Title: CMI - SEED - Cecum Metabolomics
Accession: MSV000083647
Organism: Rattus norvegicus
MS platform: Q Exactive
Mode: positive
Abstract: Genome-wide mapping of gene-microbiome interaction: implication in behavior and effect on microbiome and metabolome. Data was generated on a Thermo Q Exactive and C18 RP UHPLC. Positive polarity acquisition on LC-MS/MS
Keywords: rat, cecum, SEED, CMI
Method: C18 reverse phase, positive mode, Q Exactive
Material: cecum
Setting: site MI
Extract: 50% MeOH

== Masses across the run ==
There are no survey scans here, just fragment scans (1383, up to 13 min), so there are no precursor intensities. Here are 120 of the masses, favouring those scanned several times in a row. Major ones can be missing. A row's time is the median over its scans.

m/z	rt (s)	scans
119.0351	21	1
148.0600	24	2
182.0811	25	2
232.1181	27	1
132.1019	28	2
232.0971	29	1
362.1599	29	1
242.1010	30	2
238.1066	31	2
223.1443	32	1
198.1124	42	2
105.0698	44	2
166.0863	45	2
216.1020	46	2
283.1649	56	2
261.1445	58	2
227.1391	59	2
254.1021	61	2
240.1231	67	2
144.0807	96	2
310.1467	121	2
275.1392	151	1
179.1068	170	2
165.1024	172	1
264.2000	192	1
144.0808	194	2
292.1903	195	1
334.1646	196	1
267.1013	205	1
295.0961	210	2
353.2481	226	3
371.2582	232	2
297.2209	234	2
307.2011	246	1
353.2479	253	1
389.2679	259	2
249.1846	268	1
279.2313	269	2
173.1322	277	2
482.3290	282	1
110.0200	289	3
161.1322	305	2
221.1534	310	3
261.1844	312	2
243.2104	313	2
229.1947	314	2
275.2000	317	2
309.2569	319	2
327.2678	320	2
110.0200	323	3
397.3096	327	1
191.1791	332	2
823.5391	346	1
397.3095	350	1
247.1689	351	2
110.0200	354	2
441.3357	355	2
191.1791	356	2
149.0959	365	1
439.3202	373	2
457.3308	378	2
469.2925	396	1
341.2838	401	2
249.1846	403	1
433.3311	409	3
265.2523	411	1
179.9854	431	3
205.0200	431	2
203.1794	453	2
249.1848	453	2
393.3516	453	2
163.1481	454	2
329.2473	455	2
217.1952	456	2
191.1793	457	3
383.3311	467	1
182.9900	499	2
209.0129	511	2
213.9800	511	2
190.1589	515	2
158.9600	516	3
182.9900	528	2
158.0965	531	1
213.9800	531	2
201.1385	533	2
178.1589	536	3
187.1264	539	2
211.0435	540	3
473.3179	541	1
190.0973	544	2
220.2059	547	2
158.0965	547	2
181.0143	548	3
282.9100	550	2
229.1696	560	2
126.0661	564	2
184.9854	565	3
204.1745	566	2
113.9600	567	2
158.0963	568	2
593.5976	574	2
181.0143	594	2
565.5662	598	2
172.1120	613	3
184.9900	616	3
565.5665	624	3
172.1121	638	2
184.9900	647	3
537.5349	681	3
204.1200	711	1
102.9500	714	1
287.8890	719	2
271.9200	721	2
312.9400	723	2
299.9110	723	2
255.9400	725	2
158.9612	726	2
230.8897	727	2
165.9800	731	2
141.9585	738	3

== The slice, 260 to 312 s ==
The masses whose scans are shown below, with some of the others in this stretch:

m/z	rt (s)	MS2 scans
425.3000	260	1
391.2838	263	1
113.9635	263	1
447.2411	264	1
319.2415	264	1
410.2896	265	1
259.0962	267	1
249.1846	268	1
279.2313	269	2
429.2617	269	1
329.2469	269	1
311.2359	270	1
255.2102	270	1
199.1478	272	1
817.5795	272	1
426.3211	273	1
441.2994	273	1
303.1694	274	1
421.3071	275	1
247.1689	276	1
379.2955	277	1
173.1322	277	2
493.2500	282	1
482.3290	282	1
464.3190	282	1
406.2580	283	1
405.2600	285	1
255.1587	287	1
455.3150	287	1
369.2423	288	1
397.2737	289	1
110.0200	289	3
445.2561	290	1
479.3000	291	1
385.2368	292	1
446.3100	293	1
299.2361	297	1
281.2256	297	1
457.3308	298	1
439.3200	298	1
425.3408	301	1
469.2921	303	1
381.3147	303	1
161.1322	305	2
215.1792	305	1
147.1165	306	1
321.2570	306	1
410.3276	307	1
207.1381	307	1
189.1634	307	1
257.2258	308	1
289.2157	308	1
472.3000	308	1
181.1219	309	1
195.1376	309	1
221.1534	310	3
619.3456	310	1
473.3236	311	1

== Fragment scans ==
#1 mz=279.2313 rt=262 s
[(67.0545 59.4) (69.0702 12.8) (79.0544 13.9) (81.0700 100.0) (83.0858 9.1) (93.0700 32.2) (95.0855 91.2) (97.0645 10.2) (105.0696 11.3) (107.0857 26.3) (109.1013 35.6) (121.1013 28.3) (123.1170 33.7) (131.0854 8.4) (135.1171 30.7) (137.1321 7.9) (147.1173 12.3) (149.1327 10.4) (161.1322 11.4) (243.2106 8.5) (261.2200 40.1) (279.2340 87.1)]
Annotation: C18H30O2, seen as [M+H]+: FA 18:3.
Assigned peaks: 67.0545: C5H7+; 69.0702: C5H9+; 79.0544: C6H7+; 81.0700: C6H9+; 83.0858: C6H11+; 93.0700: C7H9+; 95.0855: C7H11+; 97.0645: C6H9O+; 105.0696: C8H9+; 107.0857: C8H11+; 109.1013: C8H13+; 121.1013: C9H13+; 123.1170: C9H15+; 131.0854: C10H11+; 135.1171: C10H15+; 137.1321: C10H17+; 147.1173: C11H15+; 149.1327: C11H17+; 161.1322: C12H17+; 243.2106: C18H27+ (2 H2O lost); 261.2200: C18H29O+ (H2O lost); 279.2340: C18H31O2+ precursor

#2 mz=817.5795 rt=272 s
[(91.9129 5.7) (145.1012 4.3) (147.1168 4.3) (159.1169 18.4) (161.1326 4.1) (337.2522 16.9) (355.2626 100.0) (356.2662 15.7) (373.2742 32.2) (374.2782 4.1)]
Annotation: Composition C48H81O10+; not identified further.
Assigned peaks: 145.1012: C11H13+; 147.1168: C11H15+; 159.1169: C12H15+; 161.1326: C12H17+; 337.2522: C24H33O+; 355.2626: C24H35O2+; 373.2742: C24H37O3+

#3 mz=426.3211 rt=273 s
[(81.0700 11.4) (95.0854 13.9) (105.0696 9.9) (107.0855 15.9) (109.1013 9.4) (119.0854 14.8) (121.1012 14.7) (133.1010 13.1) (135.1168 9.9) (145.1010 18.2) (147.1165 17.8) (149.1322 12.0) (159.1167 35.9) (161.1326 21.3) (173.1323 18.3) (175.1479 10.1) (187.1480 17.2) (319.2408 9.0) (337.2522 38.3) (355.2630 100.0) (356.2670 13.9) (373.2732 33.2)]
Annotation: Likely Muricholic acid, CC(CCC(=O)O)C1CCC2C3C(O)C(O)C4CC(O)CCC4(C)C3CCC12C (C24H40O5, [M+NH4]+).
Assigned peaks: 81.0700: C6H9+; 95.0854: C7H11+; 105.0696: C8H9+; 107.0855: C8H11+; 109.1013: C8H13+; 119.0854: C9H11+; 121.1012: C9H13+; 133.1010: C10H13+; 135.1168: C10H15+; 145.1010: C11H13+; 147.1165: C11H15+; 149.1322: C11H17+; 159.1167: C12H15+; 161.1326: C12H17+; 173.1323: C13H17+; 175.1479: C13H19+; 187.1480: C14H19+; 337.2522: C24H33O+; 355.2630: C24H35O2+; 373.2732: C24H37O3+ (2 H2O + NH3 lost)
Possible structures for C24H40O5 [M+NH4]+ (probability): Muricholic acid, CC(CCC(=O)O)C1CCC2C3C(O)C(O)C4CC(O)CCC4(C)C3CCC12C: 0.73; CC(CCC(=O)O)C1CCC2C3C(O)CC4CC(O)CCC4(C)C3C(O)CC12C: 0.05; other: 0.22

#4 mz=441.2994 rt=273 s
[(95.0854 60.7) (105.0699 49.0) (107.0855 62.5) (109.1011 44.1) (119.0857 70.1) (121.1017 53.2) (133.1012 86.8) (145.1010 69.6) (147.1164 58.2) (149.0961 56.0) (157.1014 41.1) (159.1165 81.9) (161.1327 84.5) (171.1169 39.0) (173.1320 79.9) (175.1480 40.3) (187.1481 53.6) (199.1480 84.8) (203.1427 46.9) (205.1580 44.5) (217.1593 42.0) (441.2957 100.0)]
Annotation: Level 3: related to the [M+H-H2O]+ ion of Asiatic Acid, CC1CCC2(C(=O)O)CCC3(C)C(=CCC4C5(C)CC(O)C(O)C(C)(CO)C5CCC43C)C2C1C, with -C2H6 (-30.0470 Da). Ion formula C28H41O4+. The link is tentative.
Assigned peaks: 95.0854: C7H11+; 105.0699: C8H9+; 107.0855: C8H11+; 109.1011: C8H13+; 119.0857: C9H11+; 121.1017: C9H13+; 133.1012: C10H13+; 145.1010: C11H13+; 147.1164: C11H15+; 157.1014: C12H13+; 159.1165: C12H15+; 161.1327: C12H17+; 171.1169: C13H15+; 173.1320: C13H17+; 175.1480: C13H19+; 187.1481: C14H19+; 199.1480: C15H19+; 205.1580: C14H21O+; 441.2957: C28H41O4+ precursor

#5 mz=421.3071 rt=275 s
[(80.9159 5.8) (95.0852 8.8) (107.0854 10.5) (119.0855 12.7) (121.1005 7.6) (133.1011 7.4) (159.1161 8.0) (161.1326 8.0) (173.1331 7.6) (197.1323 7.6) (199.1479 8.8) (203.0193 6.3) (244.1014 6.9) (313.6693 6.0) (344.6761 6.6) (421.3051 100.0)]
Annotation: Composition C27H42NaO2+; not identified further. This ion alone may not settle the call.
Assigned peaks: 95.0852: C7H11+; 107.0854: C8H11+; 119.0855: C9H11+; 121.1005: C9H13+; 133.1011: C10H13+; 159.1161: C12H15+; 161.1326: C12H17+; 173.1331: C13H17+; 197.1323: C15H17+; 199.1479: C15H19+; 421.3051: C27H42NaO2+ precursor

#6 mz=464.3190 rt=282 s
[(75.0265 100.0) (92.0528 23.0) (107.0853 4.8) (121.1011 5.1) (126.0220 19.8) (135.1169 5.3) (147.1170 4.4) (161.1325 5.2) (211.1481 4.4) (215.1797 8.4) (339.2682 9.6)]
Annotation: Tentative composition C27H46NO3S+.
Assigned peaks: 75.0265: C3H7S+; 92.0528: C3H10NS+; 107.0853: C8H11+; 121.1011: C9H13+; 126.0220: C2H8NO3S+; 135.1169: C10H15+; 147.1170: C11H15+; 161.1325: C12H17+; 211.1481: C16H19+; 215.1797: C16H23+; 339.2682: C24H35O+
Possible structures (probability): CSCCNC(=O)CCC(C)C1CCC2C3C(O)CC4CC(=O)CCC4(C)C3CCC12C as [M+H]+ (in silico): 0.11; CSCCNC(=O)CCC(C)C1CCC2C3C(O)C(O)C4CC(O)CCC4(C)C3CCC12C as [M+H-H2O]+: 0.04; other: 0.85

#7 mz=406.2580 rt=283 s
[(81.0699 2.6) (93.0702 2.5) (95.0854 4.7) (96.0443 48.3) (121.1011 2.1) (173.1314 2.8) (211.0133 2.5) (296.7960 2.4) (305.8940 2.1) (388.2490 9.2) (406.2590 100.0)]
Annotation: Composition C23H36NO5+; not identified further.
Assigned peaks: 81.0699: C6H9+; 93.0702: C7H9+; 95.0854: C7H11+; 96.0443: C5H6NO+; 121.1011: C9H13+; 388.2490: C23H34NO4+ (H2O lost); 406.2590: C23H36NO5+ precursor

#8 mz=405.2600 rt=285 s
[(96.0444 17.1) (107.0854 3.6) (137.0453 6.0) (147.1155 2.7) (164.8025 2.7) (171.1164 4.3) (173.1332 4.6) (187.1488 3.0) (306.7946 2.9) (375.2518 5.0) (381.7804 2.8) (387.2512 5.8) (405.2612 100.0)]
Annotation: Tentative composition C22H38NaO5+.
Assigned peaks: 107.0854: C8H11+; 137.0453: C4H9O5+; 171.1164: C13H15+; 173.1332: C13H17+; 187.1488: C14H19+; 375.2518: C21H36NaO4+ (CH2O lost); 387.2512: C22H36NaO4+ (H2O lost); 405.2612: C22H38NaO5+ precursor

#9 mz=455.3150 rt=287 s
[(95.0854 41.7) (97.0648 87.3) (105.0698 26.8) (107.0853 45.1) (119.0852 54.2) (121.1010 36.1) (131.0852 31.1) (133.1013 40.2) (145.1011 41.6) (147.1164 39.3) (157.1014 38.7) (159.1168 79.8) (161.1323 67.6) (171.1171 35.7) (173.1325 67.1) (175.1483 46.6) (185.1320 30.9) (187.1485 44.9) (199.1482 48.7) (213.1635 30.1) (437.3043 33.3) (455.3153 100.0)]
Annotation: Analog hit: Asiatic Acid | CC1CCC2(C(=O)O)CCC3(C)C(=CCC4C5(C)CC(O)C(O)C(C)(CO)C5CCC43C)C2C1C | [M+H-H2O]+ | delta -16.0313 | -CH4. Ion formula C29H43O4+. The scaffold is a hypothesis.
Assigned peaks: 95.0854: C7H11+; 105.0698: C8H9+; 107.0853: C8H11+; 119.0852: C9H11+; 121.1010: C9H13+; 131.0852: C10H11+; 133.1013: C10H13+; 145.1011: C11H13+; 147.1164: C11H15+; 157.1014: C12H13+; 159.1168: C12H15+; 161.1323: C12H17+; 171.1171: C13H15+; 173.1325: C13H17+; 175.1483: C13H19+; 185.1320: C14H17+; 187.1485: C14H19+; 199.1482: C15H19+; 213.1635: C16H21+; 437.3043: C29H41O3+ (H2O lost); 455.3153: C29H43O4+ precursor

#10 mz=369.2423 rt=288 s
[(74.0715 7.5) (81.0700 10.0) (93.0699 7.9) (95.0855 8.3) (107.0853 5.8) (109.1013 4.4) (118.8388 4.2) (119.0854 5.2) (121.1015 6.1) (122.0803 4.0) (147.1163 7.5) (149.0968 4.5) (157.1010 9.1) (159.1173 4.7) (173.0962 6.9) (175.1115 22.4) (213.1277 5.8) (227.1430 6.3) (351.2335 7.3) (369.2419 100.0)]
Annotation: Composition C24H33O3+; not identified further. Class: Steroids and steroid derivatives.
Assigned peaks: 81.0700: C6H9+; 93.0699: C7H9+; 95.0855: C7H11+; 107.0853: C8H11+; 109.1013: C8H13+; 119.0854: C9H11+; 121.1015: C9H13+; 147.1163: C11H15+; 149.0968: C10H13O+; 157.1010: C12H13+; 159.1173: C12H15+; 173.0962: C12H13O+; 175.1115: C12H15O+; 213.1277: C15H17O+; 227.1430: C16H19O+; 369.2419: C24H33O3+ precursor

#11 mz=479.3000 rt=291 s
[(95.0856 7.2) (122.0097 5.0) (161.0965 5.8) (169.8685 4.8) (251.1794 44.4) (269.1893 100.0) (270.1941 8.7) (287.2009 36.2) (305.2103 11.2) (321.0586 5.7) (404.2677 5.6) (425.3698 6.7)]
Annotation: C27H43O7+; most likely C27H42O7 as [M+H]+. No structure assigned.
Assigned peaks: 95.0856: C7H11+; 161.0965: C11H13O+; 251.1794: C19H23+; 269.1893: C19H25O+; 287.2009: C19H27O2+; 305.2103: C19H29O3+

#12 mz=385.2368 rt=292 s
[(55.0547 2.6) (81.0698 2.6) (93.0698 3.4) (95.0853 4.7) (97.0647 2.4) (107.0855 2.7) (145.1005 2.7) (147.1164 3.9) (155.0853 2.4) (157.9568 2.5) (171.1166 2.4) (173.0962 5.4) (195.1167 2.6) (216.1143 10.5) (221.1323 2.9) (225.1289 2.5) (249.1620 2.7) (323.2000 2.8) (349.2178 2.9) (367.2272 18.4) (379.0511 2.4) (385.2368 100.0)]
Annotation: Composition C24H33O4+; not identified further.
Assigned peaks: 55.0547: C4H7+; 81.0698: C6H9+; 93.0698: C7H9+; 95.0853: C7H11+; 97.0647: C6H9O+; 107.0855: C8H11+; 145.1005: C11H13+; 147.1164: C11H15+; 155.0853: C12H11+; 171.1166: C13H15+; 173.0962: C12H13O+; 195.1167: C15H15+; 216.1143: C14H16O2+•; 221.1323: C17H17+; 323.2000: C22H27O2+ (C2H6O2 lost); 367.2272: C24H31O3+ (H2O lost); 385.2368: C24H33O4+ precursor

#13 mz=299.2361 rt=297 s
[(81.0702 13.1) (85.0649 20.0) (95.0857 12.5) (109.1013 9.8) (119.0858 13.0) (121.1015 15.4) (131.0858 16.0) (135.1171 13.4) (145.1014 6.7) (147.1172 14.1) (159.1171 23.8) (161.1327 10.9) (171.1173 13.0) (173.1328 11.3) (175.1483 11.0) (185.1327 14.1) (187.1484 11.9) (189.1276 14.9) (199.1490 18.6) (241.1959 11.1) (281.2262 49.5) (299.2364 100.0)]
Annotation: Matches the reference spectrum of pregnenolone. Formula C21H32O2, ion [M+H-H2O]+, structure CC(=O)C1CCC2C3CC=C4CC(O)CCC4(C)C3CCC12C. No standard was run, so an isomer is possible.
Assigned peaks: 81.0702: C6H9+; 85.0649: C5H9O+; 95.0857: C7H11+; 109.1013: C8H13+; 119.0858: C9H11+; 121.1015: C9H13+; 131.0858: C10H11+; 135.1171: C10H15+; 145.1014: C11H13+; 147.1172: C11H15+; 159.1171: C12H15+; 161.1327: C12H17+; 171.1173: C13H15+; 173.1328: C13H17+; 175.1483: C13H19+; 185.1327: C14H17+; 187.1484: C14H19+; 189.1276: C13H17O+; 241.1959: C18H25+ (C3H6O lost); 281.2262: C21H29+ (H2O lost); 299.2364: C21H31O+ precursor

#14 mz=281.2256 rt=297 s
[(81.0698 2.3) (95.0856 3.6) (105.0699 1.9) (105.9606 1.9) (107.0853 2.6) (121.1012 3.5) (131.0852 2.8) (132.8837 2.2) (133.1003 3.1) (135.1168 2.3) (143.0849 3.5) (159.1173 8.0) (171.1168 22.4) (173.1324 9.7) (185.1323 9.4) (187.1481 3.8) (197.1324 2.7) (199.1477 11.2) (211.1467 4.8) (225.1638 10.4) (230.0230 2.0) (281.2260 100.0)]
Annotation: Comes out with scan 13, and the two masses fit one molecule, C21H32O2, as [M+H-H2O]+ there and [M+H-2H2O]+ here. That would make the ion C21H29+.
Assigned peaks: 81.0698: C6H9+; 95.0856: C7H11+; 105.0699: C8H9+; 107.0853: C8H11+; 121.1012: C9H13+; 131.0852: C10H11+; 133.1003: C10H13+; 135.1168: C10H15+; 143.0849: C11H11+; 159.1173: C12H15+; 171.1168: C13H15+; 173.1324: C13H17+; 185.1323: C14H17+ (C7H12 lost); 187.1481: C14H19+ (C7H10 lost); 197.1324: C15H17+ (C6H12 lost); 199.1477: C15H19+ (C6H10 lost); 225.1638: C17H21+ (C4H8 lost); 281.2260: C21H29+ precursor

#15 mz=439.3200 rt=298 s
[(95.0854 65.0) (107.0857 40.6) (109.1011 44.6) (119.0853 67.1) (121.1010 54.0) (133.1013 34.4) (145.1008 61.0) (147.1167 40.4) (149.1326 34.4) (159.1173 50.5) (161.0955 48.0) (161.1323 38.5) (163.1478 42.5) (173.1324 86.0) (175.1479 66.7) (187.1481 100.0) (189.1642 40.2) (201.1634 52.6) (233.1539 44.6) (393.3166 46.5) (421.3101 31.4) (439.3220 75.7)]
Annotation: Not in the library, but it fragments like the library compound (CC(=CCCC(C)C1CCC2(C)C3=CCC4C(C)(C)C(=O)CCC4(C)C3CCC12C)C(=O)O) offset by -16.0313 = -CH4. Formula C29H42O3, [M+H]+. The formula is firmer than the structure.
Assigned peaks: 95.0854: C7H11+; 107.0857: C8H11+; 109.1011: C8H13+; 119.0853: C9H11+; 121.1010: C9H13+; 133.1013: C10H13+; 145.1008: C11H13+; 147.1167: C11H15+; 149.1326: C11H17+; 159.1173: C12H15+; 161.0955: C11H13O+; 161.1323: C12H17+; 163.1478: C12H19+; 173.1324: C13H17+; 175.1479: C13H19+; 187.1481: C14H19+; 189.1642: C14H21+; 201.1634: C15H21+; 233.1539: C15H21O2+; 421.3101: C29H41O2+ (H2O lost); 439.3220: C29H43O3+ precursor

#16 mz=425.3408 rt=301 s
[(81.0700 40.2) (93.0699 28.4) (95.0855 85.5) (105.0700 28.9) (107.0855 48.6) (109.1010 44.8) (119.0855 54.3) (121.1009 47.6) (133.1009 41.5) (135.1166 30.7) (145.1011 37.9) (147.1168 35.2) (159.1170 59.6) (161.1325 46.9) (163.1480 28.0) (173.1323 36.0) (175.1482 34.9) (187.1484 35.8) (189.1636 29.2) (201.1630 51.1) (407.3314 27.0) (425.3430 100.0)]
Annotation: Level 3: related to the [M+H]+ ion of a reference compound, CC(=CCCC(C)C1CCC2(C)C3=CCC4C(C)(C)C(=O)CCC4(C)C3CCC12C)C(=O)O, with -CH2O (-30.0106 Da). Ion C29H45O2+, neutral C29H44O2.
Assigned peaks: 81.0700: C6H9+; 93.0699: C7H9+; 95.0855: C7H11+; 105.0700: C8H9+; 107.0855: C8H11+; 109.1010: C8H13+; 119.0855: C9H11+; 121.1009: C9H13+; 133.1009: C10H13+; 135.1166: C10H15+; 145.1011: C11H13+; 147.1168: C11H15+; 159.1170: C12H15+; 161.1325: C12H17+; 163.1480: C12H19+; 173.1323: C13H17+; 175.1482: C13H19+; 187.1484: C14H19+; 189.1636: C14H21+; 201.1630: C15H21+; 407.3314: C29H43O+ (H2O lost); 425.3430: C29H45O2+ precursor

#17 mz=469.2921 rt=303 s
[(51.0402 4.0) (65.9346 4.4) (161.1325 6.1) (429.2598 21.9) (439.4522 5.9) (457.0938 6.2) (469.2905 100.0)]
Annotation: Formula candidates: C22H46O8P+, score 0.15. By mass alone: 161.1325 C12H17+.

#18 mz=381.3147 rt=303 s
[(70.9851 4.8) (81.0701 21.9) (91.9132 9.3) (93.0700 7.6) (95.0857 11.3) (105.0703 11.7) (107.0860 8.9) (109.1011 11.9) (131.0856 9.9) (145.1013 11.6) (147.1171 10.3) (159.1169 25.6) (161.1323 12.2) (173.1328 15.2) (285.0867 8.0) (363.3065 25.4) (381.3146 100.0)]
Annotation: Composition C27H41O+; not identified further.
Assigned peaks: 81.0701: C6H9+; 93.0700: C7H9+; 95.0857: C7H11+; 105.0703: C8H9+; 107.0860: C8H11+; 109.1011: C8H13+; 131.0856: C10H11+; 145.1013: C11H13+; 147.1171: C11H15+; 159.1169: C12H15+; 161.1323: C12H17+; 173.1328: C13H17+; 381.3146: C27H41O+ precursor
Possible structures (probability): C=C(C)C=CC=C(C)C1=CCC2C3CCC4CC(O)CCC4(C)C3CCC12C as [M+H]+: 0.10; epoxy-7alpha-hydroxycholesterol, CC(CCC1OC1(C)C)C1CCC2C3C(O)C=C4CC(O)CCC4(C)C3CCC12C as [M+H-2H2O]+: 0.05; CC(CCC(O)C(C)(C)O)C1CCC2C3C=CC4=CC(O)CCC4(C)C3CCC12C as [M+H-2H2O]+: 0.03; other: 0.82

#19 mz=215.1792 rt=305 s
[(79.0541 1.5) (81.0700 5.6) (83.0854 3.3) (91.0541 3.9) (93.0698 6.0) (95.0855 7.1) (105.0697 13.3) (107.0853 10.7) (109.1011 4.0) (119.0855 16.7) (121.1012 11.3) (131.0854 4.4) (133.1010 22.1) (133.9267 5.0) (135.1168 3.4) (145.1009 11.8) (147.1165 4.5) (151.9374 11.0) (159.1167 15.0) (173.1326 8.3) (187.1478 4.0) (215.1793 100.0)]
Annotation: Composition C16H23+; not identified further.
Assigned peaks: 79.0541: C6H7+; 81.0700: C6H9+; 83.0854: C6H11+; 91.0541: C7H7+; 93.0698: C7H9+; 95.0855: C7H11+; 105.0697: C8H9+; 107.0853: C8H11+; 109.1011: C8H13+; 119.0855: C9H11+ (C7H12 lost); 121.1012: C9H13+ (C7H10 lost); 131.0854: C10H11+ (C6H12 lost); 133.1010: C10H13+ (C6H10 lost); 135.1168: C10H15+ (C6H8 lost); 145.1009: C11H13+ (C5H10 lost); 147.1165: C11H15+ (C5H8 lost); 159.1167: C12H15+ (C4H8 lost); 173.1326: C13H17+ (C3H6 lost); 187.1478: C14H19+ (C2H4 lost); 215.1793: C16H23+ precursor

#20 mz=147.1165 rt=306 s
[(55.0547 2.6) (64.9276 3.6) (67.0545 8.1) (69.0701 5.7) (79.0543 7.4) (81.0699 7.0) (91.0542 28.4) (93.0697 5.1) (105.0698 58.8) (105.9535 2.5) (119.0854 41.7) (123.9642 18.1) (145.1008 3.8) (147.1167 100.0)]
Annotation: Composition C11H15+; not identified further.
Assigned peaks: 55.0547: C4H7+ (C7H8 lost); 67.0545: C5H7+ (C6H8 lost); 69.0701: C5H9+ (C6H6 lost); 79.0543: C6H7+ (C5H8 lost); 81.0699: C6H9+ (C5H6 lost); 91.0542: C7H7+ (C4H8 lost); 93.0697: C7H9+ (C4H6 lost); 105.0698: C8H9+ (C3H6 lost); 119.0854: C9H11+ (C2H4 lost); 147.1167: C11H15+ precursor

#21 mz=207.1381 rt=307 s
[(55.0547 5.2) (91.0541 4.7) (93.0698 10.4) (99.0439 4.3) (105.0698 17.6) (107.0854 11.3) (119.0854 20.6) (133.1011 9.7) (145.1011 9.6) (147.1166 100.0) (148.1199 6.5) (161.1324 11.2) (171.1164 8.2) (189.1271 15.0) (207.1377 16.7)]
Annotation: Composition C13H19O2+; not identified further.
Assigned peaks: 55.0547: C4H7+; 91.0541: C7H7+; 93.0698: C7H9+; 99.0439: C5H7O2+; 105.0698: C8H9+; 107.0854: C8H11+; 119.0854: C9H11+ (C4H8O2 lost); 133.1011: C10H13+ (C3H6O2 lost); 145.1011: C11H13+ (C2H6O2 lost); 147.1166: C11H15+ (C2H4O2 lost); 161.1324: C12H17+ (CH2O2 lost); 171.1164: C13H15+ (2 H2O lost); 189.1271: C13H17O+ (H2O lost); 207.1377: C13H19O2+ precursor

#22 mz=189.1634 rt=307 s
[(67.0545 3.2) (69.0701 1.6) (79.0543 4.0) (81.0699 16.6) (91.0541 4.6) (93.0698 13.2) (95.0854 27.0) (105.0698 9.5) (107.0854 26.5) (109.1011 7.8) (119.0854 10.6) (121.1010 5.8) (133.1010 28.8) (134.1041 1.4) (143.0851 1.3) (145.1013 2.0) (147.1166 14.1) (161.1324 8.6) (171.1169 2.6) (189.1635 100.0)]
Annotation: Composition C14H21+; not identified further.
Assigned peaks: 67.0545: C5H7+; 69.0701: C5H9+; 79.0543: C6H7+; 81.0699: C6H9+; 91.0541: C7H7+ (C7H14 lost); 93.0698: C7H9+ (C7H12 lost); 95.0854: C7H11+ (C7H10 lost); 105.0698: C8H9+ (C6H12 lost); 107.0854: C8H11+ (C6H10 lost); 109.1011: C8H13+ (C6H8 lost); 119.0854: C9H11+ (C5H10 lost); 121.1010: C9H13+ (C5H8 lost); 133.1010: C10H13+ (C4H8 lost); 145.1013: C11H13+ (C3H8 lost); 147.1166: C11H15+ (C3H6 lost); 161.1324: C12H17+ (C2H4 lost); 189.1635: C14H21+ precursor

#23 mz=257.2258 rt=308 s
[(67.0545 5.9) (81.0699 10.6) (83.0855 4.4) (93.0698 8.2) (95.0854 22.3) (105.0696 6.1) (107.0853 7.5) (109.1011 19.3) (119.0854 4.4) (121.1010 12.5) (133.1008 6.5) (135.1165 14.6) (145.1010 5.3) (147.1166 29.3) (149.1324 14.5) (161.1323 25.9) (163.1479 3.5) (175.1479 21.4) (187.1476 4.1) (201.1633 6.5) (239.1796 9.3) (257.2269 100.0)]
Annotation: Composition C19H29+; not identified further.
Assigned peaks: 67.0545: C5H7+; 81.0699: C6H9+; 83.0855: C6H11+; 93.0698: C7H9+; 95.0854: C7H11+; 105.0696: C8H9+; 107.0853: C8H11+; 109.1011: C8H13+; 119.0854: C9H11+; 121.1010: C9H13+; 133.1008: C10H13+; 135.1165: C10H15+; 145.1010: C11H13+; 147.1166: C11H15+; 149.1324: C11H17+; 161.1323: C12H17+ (C7H12 lost); 163.1479: C12H19+ (C7H10 lost); 175.1479: C13H19+ (C6H10 lost); 187.1476: C14H19+ (C5H10 lost); 201.1633: C15H21+ (C4H8 lost); 257.2269: C19H29+ precursor
Possible structures (probability): Androstane-3,17-diol, CC12CCC3C(CCC4CC(O)CCC43C)C1CCC2O as [M+H-2H2O]+: 0.17; CC12CCCC1C1CC=C3CC(O)CCC3(C)C1CC2 as [M+H-H2O]+: 0.09; CC12CCCC=C1CCC1C2CCC2(C)C(O)CCC12 as [M+H-H2O]+: 0.09; other: 0.65

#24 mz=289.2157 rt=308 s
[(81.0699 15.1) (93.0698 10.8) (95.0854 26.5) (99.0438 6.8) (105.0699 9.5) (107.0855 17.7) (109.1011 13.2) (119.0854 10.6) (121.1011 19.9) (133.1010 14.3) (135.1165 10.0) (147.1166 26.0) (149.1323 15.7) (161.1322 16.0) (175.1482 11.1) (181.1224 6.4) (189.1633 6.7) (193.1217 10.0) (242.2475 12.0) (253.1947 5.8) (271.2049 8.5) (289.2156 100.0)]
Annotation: Composition C19H29O2+; not identified further.
Assigned peaks: 81.0699: C6H9+; 93.0698: C7H9+; 95.0854: C7H11+; 99.0438: C5H7O2+; 105.0699: C8H9+; 107.0855: C8H11+; 109.1011: C8H13+; 119.0854: C9H11+; 121.1011: C9H13+; 133.1010: C10H13+; 135.1165: C10H15+; 147.1166: C11H15+; 149.1323: C11H17+; 161.1322: C12H17+; 175.1482: C13H19+; 181.1224: C11H17O2+; 189.1633: C14H21+; 193.1217: C12H17O2+ (C7H12 lost); 253.1947: C19H25+ (2 H2O lost); 271.2049: C19H27O+ (H2O lost); 289.2156: C19H29O2+ precursor

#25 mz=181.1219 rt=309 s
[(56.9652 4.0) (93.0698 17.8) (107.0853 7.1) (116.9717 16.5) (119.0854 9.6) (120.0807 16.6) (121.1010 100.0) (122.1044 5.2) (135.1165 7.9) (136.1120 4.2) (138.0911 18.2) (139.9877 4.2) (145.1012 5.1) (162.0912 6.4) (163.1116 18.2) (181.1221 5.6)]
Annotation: Formula candidates: C11H17O2+, score 0.85. If C11H17O2+: assigned product ions: 163.1116 C11H15O+, 145.1012 C11H13+, 135.1165 C10H15+, 121.1010 C9H13+, 119.0854 C9H11+, 107.0853 C8H11+, 93.0698 C7H9+. Losses from the precursor: H2O to 163.1116, C2H4O2 to 121.1010.

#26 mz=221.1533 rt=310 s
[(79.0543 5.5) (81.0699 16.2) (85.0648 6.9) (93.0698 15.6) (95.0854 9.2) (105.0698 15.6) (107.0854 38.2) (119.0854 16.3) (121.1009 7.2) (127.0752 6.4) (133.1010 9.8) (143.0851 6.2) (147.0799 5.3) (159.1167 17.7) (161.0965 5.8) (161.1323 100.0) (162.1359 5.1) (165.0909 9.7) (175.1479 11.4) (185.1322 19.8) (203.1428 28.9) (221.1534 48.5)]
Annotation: Composition C14H21O2+; not identified further.
Assigned peaks: 79.0543: C6H7+; 81.0699: C6H9+; 85.0648: C5H9O+; 93.0698: C7H9+; 95.0854: C7H11+; 105.0698: C8H9+; 107.0854: C8H11+; 119.0854: C9H11+; 121.1009: C9H13+; 127.0752: C7H11O2+ (C7H10 lost); 133.1010: C10H13+ (C4H8O2 lost); 143.0851: C11H11+; 147.0799: C10H11O+ (C4H10O lost); 159.1167: C12H15+ (C2H6O2 lost); 161.0965: C11H13O+ (C3H8O lost); 161.1323: C12H17+ (C2H4O2 lost); 165.0909: C10H13O2+ (C4H8 lost); 175.1479: C13H19+ (CH2O2 lost); 185.1322: C14H17+ (2 H2O lost); 203.1428: C14H19O+ (H2O lost); 221.1534: C14H21O2+ precursor

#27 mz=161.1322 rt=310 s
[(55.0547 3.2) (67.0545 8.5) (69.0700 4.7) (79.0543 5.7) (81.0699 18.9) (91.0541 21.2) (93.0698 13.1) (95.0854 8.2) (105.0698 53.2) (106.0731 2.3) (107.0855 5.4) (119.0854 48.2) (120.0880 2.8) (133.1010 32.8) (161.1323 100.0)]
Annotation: Composition C12H17+; not identified further.
Assigned peaks: 55.0547: C4H7+; 67.0545: C5H7+ (C7H10 lost); 69.0700: C5H9+ (C7H8 lost); 79.0543: C6H7+ (C6H10 lost); 81.0699: C6H9+ (C6H8 lost); 91.0541: C7H7+ (C5H10 lost); 93.0698: C7H9+ (C5H8 lost); 95.0854: C7H11+ (C5H6 lost); 105.0698: C8H9+ (C4H8 lost); 107.0855: C8H11+ (C4H6 lost); 119.0854: C9H11+ (C3H6 lost); 133.1010: C10H13+ (C2H4 lost); 161.1323: C12H17+ precursor

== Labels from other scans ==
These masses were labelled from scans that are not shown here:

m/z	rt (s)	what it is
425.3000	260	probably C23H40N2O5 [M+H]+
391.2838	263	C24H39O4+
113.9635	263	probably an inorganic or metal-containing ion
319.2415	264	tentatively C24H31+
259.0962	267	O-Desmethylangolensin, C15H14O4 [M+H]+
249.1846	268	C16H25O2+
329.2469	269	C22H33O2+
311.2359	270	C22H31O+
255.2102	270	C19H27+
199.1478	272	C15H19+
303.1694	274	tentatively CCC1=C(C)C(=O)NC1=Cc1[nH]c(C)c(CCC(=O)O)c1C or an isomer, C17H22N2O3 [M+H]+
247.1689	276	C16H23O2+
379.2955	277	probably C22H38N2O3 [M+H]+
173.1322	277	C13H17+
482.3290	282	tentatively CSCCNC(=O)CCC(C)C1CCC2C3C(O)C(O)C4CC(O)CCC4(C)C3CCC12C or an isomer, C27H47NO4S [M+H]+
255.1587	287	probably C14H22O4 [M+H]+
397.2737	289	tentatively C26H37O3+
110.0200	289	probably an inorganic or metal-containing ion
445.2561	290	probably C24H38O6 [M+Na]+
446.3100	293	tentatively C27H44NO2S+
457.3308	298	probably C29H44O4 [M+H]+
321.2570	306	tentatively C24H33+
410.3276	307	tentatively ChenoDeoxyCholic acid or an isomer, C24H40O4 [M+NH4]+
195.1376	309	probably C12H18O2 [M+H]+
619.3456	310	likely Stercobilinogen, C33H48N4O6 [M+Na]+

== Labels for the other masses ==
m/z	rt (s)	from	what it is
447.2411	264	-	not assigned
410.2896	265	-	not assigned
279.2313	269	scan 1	putatively FA 18:3, C18H30O2 [M+H]+
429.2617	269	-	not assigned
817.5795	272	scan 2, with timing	probably [2M+H]+ of the molecule that gives 426.3211 (likely Muricholic acid)
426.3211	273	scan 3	likely Muricholic acid, C24H40O5 [M+NH4]+
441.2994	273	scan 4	C28H41O4+
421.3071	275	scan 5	probably C27H42NaO2+
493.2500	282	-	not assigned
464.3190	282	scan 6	tentatively C27H46NO3S+
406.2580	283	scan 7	C23H36NO5+
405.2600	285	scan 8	tentatively C22H38NaO5+
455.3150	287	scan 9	C29H43O4+
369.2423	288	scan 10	C24H33O3+
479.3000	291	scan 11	probably C27H42O7 [M+H]+
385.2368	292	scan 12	C24H33O4+
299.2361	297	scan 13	putatively pregnenolone, C21H32O2 [M+H-H2O]+
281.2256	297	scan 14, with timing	probably [M+H-2H2O]+ of the molecule that gives 299.2361 (putatively pregnenolone)
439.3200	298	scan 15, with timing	probably [M+H-H2O]+ of the molecule that gives 457.3308 (C29H44O4)
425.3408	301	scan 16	probably C29H44O2 [M+H]+
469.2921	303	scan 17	not assigned
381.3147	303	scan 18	C27H41O+
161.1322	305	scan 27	C12H17+
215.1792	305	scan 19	C16H23+
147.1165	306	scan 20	C11H15+
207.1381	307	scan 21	C13H19O2+
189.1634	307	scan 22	C14H21+
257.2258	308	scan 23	C19H29+
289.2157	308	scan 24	C19H29O2+
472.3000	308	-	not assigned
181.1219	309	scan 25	not assigned
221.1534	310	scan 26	C14H21O2+
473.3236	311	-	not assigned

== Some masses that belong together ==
- At 273 s, 2 masses probably come from one molecule, likely Muricholic acid (C24H40O5): 426.3211 [M+NH4]+ and 817.5795 [2M+H]+.
- At 297 s, 2 masses probably come from one molecule, putatively pregnenolone (C21H32O2): 299.2361 [M+H-H2O]+ and 281.2256 [M+H-2H2O]+.
- At 298 s, 2 masses probably come from one molecule, C29H44O4: 457.3308 [M+H]+ and 439.3200 [M+H-H2O]+.